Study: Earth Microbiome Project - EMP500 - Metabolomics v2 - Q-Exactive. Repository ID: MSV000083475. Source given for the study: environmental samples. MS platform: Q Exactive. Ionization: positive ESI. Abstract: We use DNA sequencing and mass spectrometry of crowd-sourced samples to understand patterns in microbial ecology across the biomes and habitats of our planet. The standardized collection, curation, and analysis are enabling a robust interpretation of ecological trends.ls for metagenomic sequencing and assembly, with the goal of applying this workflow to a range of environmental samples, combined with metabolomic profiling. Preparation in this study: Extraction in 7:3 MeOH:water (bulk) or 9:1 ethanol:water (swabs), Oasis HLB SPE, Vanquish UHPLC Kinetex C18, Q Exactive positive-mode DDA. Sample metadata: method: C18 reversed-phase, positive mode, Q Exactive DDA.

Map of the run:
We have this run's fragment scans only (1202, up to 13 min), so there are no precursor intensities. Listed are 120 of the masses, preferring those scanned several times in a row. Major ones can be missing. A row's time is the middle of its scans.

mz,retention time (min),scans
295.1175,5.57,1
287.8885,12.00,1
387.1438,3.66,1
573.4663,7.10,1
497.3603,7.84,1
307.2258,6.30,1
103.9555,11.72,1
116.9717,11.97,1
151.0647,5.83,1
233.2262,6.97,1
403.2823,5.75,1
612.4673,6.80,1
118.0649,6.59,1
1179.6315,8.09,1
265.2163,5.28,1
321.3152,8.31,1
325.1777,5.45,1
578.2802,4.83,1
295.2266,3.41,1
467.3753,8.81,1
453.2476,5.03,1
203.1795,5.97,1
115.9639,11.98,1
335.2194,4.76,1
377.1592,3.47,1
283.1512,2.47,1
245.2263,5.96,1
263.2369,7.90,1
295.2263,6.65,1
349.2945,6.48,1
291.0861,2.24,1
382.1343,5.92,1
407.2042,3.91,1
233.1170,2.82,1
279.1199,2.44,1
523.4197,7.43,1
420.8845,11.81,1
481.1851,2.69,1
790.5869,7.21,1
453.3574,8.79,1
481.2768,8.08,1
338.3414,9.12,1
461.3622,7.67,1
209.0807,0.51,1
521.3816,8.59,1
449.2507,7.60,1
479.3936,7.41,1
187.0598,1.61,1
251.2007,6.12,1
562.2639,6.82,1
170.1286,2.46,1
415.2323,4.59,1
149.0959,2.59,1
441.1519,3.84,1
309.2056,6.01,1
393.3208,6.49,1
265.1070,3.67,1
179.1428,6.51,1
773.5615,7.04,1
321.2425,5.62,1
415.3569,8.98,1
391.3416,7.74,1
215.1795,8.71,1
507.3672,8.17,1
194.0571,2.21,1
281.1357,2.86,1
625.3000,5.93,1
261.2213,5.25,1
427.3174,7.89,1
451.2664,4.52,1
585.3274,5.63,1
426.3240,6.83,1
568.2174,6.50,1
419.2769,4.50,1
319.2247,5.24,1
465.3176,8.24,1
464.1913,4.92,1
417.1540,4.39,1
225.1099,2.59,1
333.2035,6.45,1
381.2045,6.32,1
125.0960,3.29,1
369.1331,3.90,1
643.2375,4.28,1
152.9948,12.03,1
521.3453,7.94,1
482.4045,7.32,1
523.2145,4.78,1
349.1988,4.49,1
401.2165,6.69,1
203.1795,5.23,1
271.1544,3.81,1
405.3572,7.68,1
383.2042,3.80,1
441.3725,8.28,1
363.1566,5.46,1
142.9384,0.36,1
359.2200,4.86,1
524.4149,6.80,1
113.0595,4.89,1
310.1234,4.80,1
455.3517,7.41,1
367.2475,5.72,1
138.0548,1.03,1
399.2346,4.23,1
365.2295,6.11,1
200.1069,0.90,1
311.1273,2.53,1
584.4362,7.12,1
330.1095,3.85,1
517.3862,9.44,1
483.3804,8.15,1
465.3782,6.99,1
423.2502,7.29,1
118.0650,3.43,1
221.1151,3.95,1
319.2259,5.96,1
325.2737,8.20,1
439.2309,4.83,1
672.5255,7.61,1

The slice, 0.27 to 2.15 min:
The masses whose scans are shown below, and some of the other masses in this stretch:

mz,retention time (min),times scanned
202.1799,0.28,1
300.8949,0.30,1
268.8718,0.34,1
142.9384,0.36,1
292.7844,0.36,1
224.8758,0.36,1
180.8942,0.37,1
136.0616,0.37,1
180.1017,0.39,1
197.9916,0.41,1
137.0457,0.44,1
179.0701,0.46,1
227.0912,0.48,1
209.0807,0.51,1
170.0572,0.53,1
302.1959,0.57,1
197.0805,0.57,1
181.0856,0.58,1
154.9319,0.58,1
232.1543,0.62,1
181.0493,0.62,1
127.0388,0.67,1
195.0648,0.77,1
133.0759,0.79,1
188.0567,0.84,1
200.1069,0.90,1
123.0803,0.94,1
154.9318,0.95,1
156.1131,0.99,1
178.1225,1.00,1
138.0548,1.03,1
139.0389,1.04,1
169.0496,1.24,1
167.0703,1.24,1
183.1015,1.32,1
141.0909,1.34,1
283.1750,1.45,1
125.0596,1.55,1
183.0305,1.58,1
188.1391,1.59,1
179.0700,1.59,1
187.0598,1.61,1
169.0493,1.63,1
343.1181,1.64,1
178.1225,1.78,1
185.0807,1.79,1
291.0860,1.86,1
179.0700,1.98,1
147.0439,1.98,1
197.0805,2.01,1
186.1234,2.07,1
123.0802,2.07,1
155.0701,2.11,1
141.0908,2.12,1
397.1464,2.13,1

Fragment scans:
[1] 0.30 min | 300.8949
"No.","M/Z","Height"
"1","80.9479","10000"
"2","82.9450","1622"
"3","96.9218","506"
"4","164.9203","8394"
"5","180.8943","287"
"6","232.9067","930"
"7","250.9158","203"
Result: Likely inorganic or metal-containing ion.

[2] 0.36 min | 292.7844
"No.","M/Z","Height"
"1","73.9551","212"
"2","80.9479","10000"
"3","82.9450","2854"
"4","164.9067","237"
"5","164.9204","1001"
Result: Likely inorganic or metal-containing ion.

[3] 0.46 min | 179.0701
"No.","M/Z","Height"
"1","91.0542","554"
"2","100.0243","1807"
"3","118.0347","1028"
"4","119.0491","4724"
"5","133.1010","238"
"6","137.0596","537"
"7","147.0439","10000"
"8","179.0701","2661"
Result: Tentatively Methyl 4-hydroxycinnamate, COC(=O)C=Cc1ccc(O)cc1 (C10H10O3, [M+H]+). Likely class: Cinnamic acids and derivatives.
Possible structures for C10H10O3 [M+H]+ (probability):
  Methyl 4-hydroxycinnamate, COC(=O)C=Cc1ccc(O)cc1, p=0.64
  methyl (2E)-3-(3-hydroxyphenyl)acrylate, COC(=O)C=Cc1cccc(O)c1, p=0.04
  other, p=0.32
Annotated peaks:
  91.0542 C7H7+ loss of C3H4O3
  119.0491 C8H7O+ loss of C2H4O2
  137.0596 C8H9O2+ loss of C2H2O
  147.0439 C9H7O2+ loss of CH4O
  179.0701 C10H11O3+ precursor

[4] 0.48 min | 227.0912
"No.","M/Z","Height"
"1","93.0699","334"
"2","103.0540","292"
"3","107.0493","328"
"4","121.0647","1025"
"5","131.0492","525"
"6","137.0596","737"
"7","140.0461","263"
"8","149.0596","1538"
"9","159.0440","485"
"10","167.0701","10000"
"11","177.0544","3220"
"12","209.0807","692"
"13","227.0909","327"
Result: Likely formula C11H14O5 ([M+H]+, ion C11H15O5+).
Annotated peaks:
  121.0647 C8H9O+ loss of C3H6O4
  131.0492 C9H7O+
  137.0596 C8H9O2+ loss of C3H6O3
  149.0596 C9H9O2+ loss of C2H6O3
  159.0440 C10H7O2+
  167.0701 C9H11O3+ loss of C2H4O2
  177.0544 C10H9O3+
  209.0807 C11H13O4+ loss of H2O
  227.0909 C11H15O5+ precursor

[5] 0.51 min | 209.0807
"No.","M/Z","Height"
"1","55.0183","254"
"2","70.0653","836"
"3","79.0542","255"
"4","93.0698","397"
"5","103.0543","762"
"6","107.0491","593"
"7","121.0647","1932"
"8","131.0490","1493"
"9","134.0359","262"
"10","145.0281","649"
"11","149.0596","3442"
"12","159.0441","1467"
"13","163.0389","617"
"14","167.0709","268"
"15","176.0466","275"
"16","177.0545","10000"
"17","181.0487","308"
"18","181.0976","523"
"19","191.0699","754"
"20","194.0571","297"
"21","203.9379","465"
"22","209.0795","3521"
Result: Comes out with scan 4, and the two masses fit one molecule, C11H14O5, as [M+H]+ there and [M+H-H2O]+ here. The ion is then C11H13O4+.
Annotated peaks:
  103.0543 C8H7+ loss of C3H6O4
  107.0491 C7H7O+ loss of C4H6O3
  121.0647 C8H9O+ loss of C3H4O3
  131.0490 C9H7O+ loss of C2H6O3
  145.0281 C9H5O2+
  149.0596 C9H9O2+ loss of C2H4O2
  159.0441 C10H7O2+
  163.0389 C9H7O3+ loss of C2H6O
  177.0545 C10H9O3+ loss of CH4O
  191.0699 C11H11O3+ loss of H2O
  209.0795 C11H13O4+ precursor

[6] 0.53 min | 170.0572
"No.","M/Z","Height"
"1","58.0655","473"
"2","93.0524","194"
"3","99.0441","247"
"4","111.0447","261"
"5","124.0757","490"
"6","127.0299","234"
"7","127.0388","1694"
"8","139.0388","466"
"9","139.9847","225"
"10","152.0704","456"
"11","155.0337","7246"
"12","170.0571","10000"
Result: [M+Na]+ of C9H9NO; a weak lead is 3-methyl-2-oxindole, CC1C(O)=Nc2ccccc21 or something close to it. Another ion of the same compound would help confirm this.
Annotated peaks:
  127.0388 C7H6NNa+•
  155.0337 C8H6NNaO+•
  170.0571 C9H9NNaO+ precursor

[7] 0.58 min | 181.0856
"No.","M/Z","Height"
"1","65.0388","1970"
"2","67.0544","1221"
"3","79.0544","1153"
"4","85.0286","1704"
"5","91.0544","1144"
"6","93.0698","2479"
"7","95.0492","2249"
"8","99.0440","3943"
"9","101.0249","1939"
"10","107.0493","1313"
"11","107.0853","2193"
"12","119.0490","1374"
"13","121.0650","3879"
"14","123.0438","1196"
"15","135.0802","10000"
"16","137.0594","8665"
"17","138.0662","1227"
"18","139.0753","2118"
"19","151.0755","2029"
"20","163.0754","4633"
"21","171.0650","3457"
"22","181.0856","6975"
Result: Likely formula C10H12O3 ([M+H]+, ion C10H13O3+).
Annotated peaks:
  65.0388 C5H5+ loss of C5H8O3
  67.0544 C5H7+ loss of C5H6O3
  79.0544 C6H7+ loss of C4H6O3
  85.0286 C4H5O2+ loss of C6H8O
  91.0544 C7H7+ loss of C3H6O3
  93.0698 C7H9+ loss of C3H4O3
  95.0492 C6H7O+ loss of C4H6O2
  99.0440 C5H7O2+ loss of C5H6O
  107.0493 C7H7O+ loss of C3H6O2
  107.0853 C8H11+ loss of C2H2O3
  119.0490 C8H7O+ loss of C2H6O2
  121.0650 C8H9O+ loss of C2H4O2
  123.0438 C7H7O2+ loss of C3H6O
  135.0802 C9H11O+ loss of CH2O2
  137.0594 C8H9O2+ loss of C2H4O
  139.0753 C8H11O2+ loss of C2H2O
  151.0755 C9H11O2+ loss of CH2O
  163.0754 C10H11O2+ loss of H2O
  181.0856 C10H13O3+ precursor

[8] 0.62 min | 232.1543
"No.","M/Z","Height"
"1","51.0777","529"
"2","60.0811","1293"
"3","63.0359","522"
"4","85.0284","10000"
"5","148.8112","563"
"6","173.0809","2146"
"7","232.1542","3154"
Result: Lipid: CAR 4:0 (C11H21NO4, [M+H]+).
Annotated peaks:
  60.0811 C3H10N+ loss of C8H12O4
  85.0284 C4H5O2+ loss of C7H17NO2
  173.0809 C8H13O4+ loss of C3H9N
  232.1542 C11H22NO4+ precursor

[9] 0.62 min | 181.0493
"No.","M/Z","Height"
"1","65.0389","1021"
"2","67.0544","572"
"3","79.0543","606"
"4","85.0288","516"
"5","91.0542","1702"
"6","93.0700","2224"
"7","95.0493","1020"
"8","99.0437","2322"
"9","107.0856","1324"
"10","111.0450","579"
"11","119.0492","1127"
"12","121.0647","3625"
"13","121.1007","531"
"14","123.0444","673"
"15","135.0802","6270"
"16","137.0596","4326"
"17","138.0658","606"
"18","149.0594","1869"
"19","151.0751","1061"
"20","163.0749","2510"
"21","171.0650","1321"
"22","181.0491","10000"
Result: Ion formula probably C9H9O4+.
Annotated peaks:
  65.0389 C5H5+ loss of C4H4O4
  67.0544 C5H7+ loss of C4H2O4
  79.0543 C6H7+ loss of C3H2O4
  85.0288 C4H5O2+ loss of C5H4O2
  91.0542 C7H7+ loss of C2H2O4
  93.0700 C7H9+ loss of C2O4
  95.0493 C6H7O+ loss of C3H2O3
  99.0437 C5H7O2+ loss of C4H2O2
  111.0450 C6H7O2+ loss of C3H2O2
  119.0492 C8H7O+ loss of CH2O3
  123.0444 C7H7O2+ loss of C2H2O2
  137.0596 C8H9O2+ loss of CO2
  181.0491 C9H9O4+ precursor

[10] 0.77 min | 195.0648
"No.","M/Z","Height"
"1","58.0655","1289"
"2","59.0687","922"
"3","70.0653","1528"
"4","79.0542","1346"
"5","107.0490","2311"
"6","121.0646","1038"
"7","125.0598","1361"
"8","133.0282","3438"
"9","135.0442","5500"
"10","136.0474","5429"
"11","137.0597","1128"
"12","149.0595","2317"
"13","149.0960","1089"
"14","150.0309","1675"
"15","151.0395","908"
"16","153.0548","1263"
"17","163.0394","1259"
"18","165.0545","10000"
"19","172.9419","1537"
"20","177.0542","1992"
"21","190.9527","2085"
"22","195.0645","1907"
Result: Neutral losses: H2O to 177.0542, CH2O to 165.0545, CH2O2 to 149.0595, C2H4O2 to 135.0442. Low-mass fragments fit 153.0548 C8H9O3+, 137.0597 C8H9O2+, 125.0598 C7H9O2+, 121.0646 C8H9O+, 107.0490 C7H7O+, 79.0542 C6H7+, 58.0655 C3H8N+. No confident formula. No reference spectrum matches.

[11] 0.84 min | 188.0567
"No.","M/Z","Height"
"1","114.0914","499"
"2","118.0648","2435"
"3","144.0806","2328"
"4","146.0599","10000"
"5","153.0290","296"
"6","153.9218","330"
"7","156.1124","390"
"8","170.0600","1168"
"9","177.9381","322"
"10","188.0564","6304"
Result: Low-mass fragments fit 118.0648 C8H8N+. No confident formula. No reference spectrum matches.

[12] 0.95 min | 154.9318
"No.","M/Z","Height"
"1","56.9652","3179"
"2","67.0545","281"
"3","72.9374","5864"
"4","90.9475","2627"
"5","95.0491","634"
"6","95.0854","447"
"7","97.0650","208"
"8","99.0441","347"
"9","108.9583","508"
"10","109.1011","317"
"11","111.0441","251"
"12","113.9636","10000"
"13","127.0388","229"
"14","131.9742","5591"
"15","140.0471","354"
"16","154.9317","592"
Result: Likely inorganic or metal-containing ion.

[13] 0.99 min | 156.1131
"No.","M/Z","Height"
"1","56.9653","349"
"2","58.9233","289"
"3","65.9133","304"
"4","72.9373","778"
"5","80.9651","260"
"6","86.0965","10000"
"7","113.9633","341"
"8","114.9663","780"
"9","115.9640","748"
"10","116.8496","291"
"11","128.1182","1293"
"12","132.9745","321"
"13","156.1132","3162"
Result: Ion formula probably C7H14N3O+. Another ion of the same compound would help confirm this.
Annotated peaks:
  86.0965 C5H12N+ loss of C2H2N2O
  128.1182 C6H14N3+ loss of CO
  156.1132 C7H14N3O+ precursor

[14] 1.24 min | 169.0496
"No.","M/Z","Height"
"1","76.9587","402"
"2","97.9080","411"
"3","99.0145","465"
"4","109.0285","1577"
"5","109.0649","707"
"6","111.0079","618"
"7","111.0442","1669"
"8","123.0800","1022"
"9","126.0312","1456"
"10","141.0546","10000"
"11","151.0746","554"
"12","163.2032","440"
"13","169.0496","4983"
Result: Likely formula C8H8O4 ([M+H]+, ion C8H9O4+).
Annotated peaks:
  109.0285 C6H5O2+ loss of C2H4O2
  111.0079 C5H3O3+ loss of C3H6O
  111.0442 C6H7O2+ loss of C2H2O2
  126.0312 C6H6O3+•
  141.0546 C7H9O3+ loss of CO
  169.0496 C8H9O4+ precursor

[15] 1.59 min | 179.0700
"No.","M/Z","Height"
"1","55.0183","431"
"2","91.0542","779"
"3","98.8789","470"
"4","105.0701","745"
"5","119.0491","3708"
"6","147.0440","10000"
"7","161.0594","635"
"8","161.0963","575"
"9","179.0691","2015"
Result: The ion is C10H11O3+.
Annotated peaks:
  55.0183 C3H3O+ loss of C7H8O2
  91.0542 C7H7+ loss of C3H4O3
  105.0701 C8H9+ loss of C2H2O3
  119.0491 C8H7O+ loss of C2H4O2
  147.0440 C9H7O2+ loss of CH4O
  161.0594 C10H9O2+ loss of H2O
  179.0691 C10H11O3+ precursor

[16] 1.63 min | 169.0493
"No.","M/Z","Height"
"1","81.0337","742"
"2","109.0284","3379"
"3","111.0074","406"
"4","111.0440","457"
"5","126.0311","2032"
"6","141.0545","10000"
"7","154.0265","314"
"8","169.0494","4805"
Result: The ion is C8H9O4+.
Annotated peaks:
  81.0337 C5H5O+ loss of C3H4O3
  109.0284 C6H5O2+ loss of C2H4O2
  111.0074 C5H3O3+ loss of C3H6O
  111.0440 C6H7O2+ loss of C2H2O2
  126.0311 C6H6O3+•
  141.0545 C7H9O3+ loss of CO
  169.0494 C8H9O4+ precursor

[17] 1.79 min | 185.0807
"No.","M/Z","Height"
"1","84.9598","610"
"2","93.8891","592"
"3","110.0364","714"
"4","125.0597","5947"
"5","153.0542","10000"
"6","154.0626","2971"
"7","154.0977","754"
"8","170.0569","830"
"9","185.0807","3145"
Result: Putatively 3,4,5-Trimethoxyphenol (C9H12O4, [M+H]+): COc1cc(O)cc(OC)c1OC. Belongs to Phenols.
Annotated peaks:
  125.0597 C7H9O2+ loss of C2H4O2
  153.0542 C8H9O3+ loss of CH4O
  154.0626 C8H10O3+•
  185.0807 C9H13O4+ precursor

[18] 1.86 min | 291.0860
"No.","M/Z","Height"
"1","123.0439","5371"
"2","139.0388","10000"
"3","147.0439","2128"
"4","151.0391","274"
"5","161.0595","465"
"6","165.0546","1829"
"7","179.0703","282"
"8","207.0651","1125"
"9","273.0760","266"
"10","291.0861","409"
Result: epicatechin, C15H14O6, [M+H]+, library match (level 2). SMILES OC1Cc2c(O)cc(O)cc2OC1c1ccc(O)c(O)c1 The spectrum does not separate it from 3`,4,4`,5,7-Pentahydroxyflavan (Oc1cc(O)c2c(c1)OC(c1ccc(O)c(O)c1)CC2O). (Phenylpropanoids and polyketides / Flavonoids).
Annotated peaks:
  123.0439 C7H7O2+ loss of C8H8O4
  139.0388 C7H7O3+ loss of C8H8O3
  147.0439 C9H7O2+ loss of C6H8O4
  151.0391 C8H7O3+ loss of C7H8O3
  161.0595 C10H9O2+ loss of C5H6O4
  165.0546 C9H9O3+ loss of C6H6O3
  179.0703 C10H11O3+ loss of C5H4O3
  207.0651 C11H11O4+ loss of C4H4O2
  273.0760 C15H13O5+ loss of H2O
  291.0861 C15H15O6+ precursor

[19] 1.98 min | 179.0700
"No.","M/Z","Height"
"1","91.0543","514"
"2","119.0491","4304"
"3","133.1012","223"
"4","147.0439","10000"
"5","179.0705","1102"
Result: The ion is C10H11O3+. Likely class: Cinnamic acids and derivatives.
Annotated peaks:
  91.0543 C7H7+ loss of C3H4O3
  119.0491 C8H7O+ loss of C2H4O2
  147.0439 C9H7O2+ loss of CH4O
  179.0705 C10H11O3+ precursor

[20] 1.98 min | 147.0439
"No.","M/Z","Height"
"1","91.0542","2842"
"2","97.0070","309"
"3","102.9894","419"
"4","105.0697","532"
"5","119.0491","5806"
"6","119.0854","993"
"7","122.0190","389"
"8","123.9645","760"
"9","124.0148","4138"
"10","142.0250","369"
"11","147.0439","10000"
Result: The ion is C9H7O2+. Possibly formed in the source.
Annotated peaks:
  91.0542 C7H7+ loss of C2O2
  119.0491 C8H7O+ loss of CO
  147.0439 C9H7O2+ precursor

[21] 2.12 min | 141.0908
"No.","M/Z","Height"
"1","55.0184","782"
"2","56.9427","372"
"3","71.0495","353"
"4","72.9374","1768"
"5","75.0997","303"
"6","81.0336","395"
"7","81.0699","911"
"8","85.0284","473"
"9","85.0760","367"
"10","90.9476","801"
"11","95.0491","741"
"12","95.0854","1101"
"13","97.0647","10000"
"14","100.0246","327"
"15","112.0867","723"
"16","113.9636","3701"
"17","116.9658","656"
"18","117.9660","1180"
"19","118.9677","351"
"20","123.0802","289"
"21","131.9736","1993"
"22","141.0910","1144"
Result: The ion is C8H13O2+.
Possible structures for C8H12O2 [M+H]+ (probability):
  ethenyl hex-2-enoate, C=COC(=O)C=CCCC, p=0.23
  6-ethenoxyhex-1-en-3-one, C=COCCCC(=O)C=C, p=0.07
  CCCC=CC(=O)CC=O (in silico), p=0.05
  5-oxooct-6-enal, CC=CC(=O)CCCC=O, p=0.04
  ethenyl 4-methylpent-2-enoate, C=COC(=O)C=CC(C)C, p=0.04
  other, p=0.57
Annotated peaks:
  55.0184 C3H3O+ loss of C5H10O
  81.0699 C6H9+ loss of C2H4O2
  85.0284 C4H5O2+ loss of C4H8
  95.0491 C6H7O+ loss of C2H6O
  95.0854 C7H11+ loss of CH2O2
  97.0647 C6H9O+ loss of C2H4O
  141.0910 C8H13O2+ precursor

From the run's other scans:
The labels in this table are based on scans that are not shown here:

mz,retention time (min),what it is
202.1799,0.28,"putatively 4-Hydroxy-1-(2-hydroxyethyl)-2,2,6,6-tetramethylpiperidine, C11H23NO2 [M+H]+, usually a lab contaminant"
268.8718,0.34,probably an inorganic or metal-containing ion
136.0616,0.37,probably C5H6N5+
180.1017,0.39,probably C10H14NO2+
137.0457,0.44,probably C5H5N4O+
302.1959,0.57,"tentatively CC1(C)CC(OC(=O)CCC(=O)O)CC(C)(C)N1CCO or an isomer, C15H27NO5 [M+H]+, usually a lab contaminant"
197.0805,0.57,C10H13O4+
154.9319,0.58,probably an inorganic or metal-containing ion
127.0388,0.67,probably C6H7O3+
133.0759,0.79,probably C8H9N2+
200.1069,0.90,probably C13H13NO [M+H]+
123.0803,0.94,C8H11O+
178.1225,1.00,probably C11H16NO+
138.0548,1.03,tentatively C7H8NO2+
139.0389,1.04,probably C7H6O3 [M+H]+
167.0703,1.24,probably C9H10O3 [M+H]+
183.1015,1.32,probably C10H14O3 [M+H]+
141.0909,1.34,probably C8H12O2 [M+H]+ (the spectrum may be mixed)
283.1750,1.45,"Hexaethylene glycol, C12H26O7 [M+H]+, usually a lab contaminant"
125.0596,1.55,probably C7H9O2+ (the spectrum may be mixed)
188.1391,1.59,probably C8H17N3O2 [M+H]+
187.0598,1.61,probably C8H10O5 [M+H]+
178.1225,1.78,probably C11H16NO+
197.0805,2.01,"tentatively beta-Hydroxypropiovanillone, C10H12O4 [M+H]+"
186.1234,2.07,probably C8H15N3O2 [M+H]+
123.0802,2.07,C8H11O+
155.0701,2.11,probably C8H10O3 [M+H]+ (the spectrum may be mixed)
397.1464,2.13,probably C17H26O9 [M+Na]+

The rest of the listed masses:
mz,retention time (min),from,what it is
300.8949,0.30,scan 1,probably an inorganic or metal-containing ion
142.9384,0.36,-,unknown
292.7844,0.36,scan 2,probably an inorganic or metal-containing ion
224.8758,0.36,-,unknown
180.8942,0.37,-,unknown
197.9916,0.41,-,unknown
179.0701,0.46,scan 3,"tentatively Methyl 4-hydroxycinnamate, C10H10O3 [M+H]+"
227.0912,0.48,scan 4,probably C11H14O5 [M+H]+
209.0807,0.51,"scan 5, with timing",probably [M+H-H2O]+ of the molecule that gives 227.0912 (C11H14O5)
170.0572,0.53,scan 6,"tentatively 3-methyl-2-oxindole or an isomer, C9H9NO [M+Na]+"
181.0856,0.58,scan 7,probably C10H12O3 [M+H]+
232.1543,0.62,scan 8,"CAR 4:0, C11H21NO4 [M+H]+"
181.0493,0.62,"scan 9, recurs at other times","tentatively C9H9O4+ (perhaps background, or a peak's tail)"
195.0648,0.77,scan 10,unknown
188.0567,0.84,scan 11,unknown
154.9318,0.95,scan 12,probably an inorganic or metal-containing ion
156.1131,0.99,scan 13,tentatively C7H14N3O+
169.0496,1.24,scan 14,probably C8H8O4 [M+H]+
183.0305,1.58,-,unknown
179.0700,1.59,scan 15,C10H11O3+
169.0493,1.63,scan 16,C8H9O4+
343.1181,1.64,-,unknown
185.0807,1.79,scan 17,"putatively 3,4,5-Trimethoxyphenol, C9H12O4 [M+H]+"
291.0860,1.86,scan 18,"putatively epicatechin or an isomer, C15H14O6 [M+H]+"
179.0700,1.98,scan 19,C10H11O3+
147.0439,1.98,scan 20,C9H7O2+
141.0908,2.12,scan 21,C8H13O2+

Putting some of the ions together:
- At 0.48 min, 2 masses probably come from one molecule, C11H14O5: 227.0912 [M+H]+ and 209.0807 [M+H-H2O]+.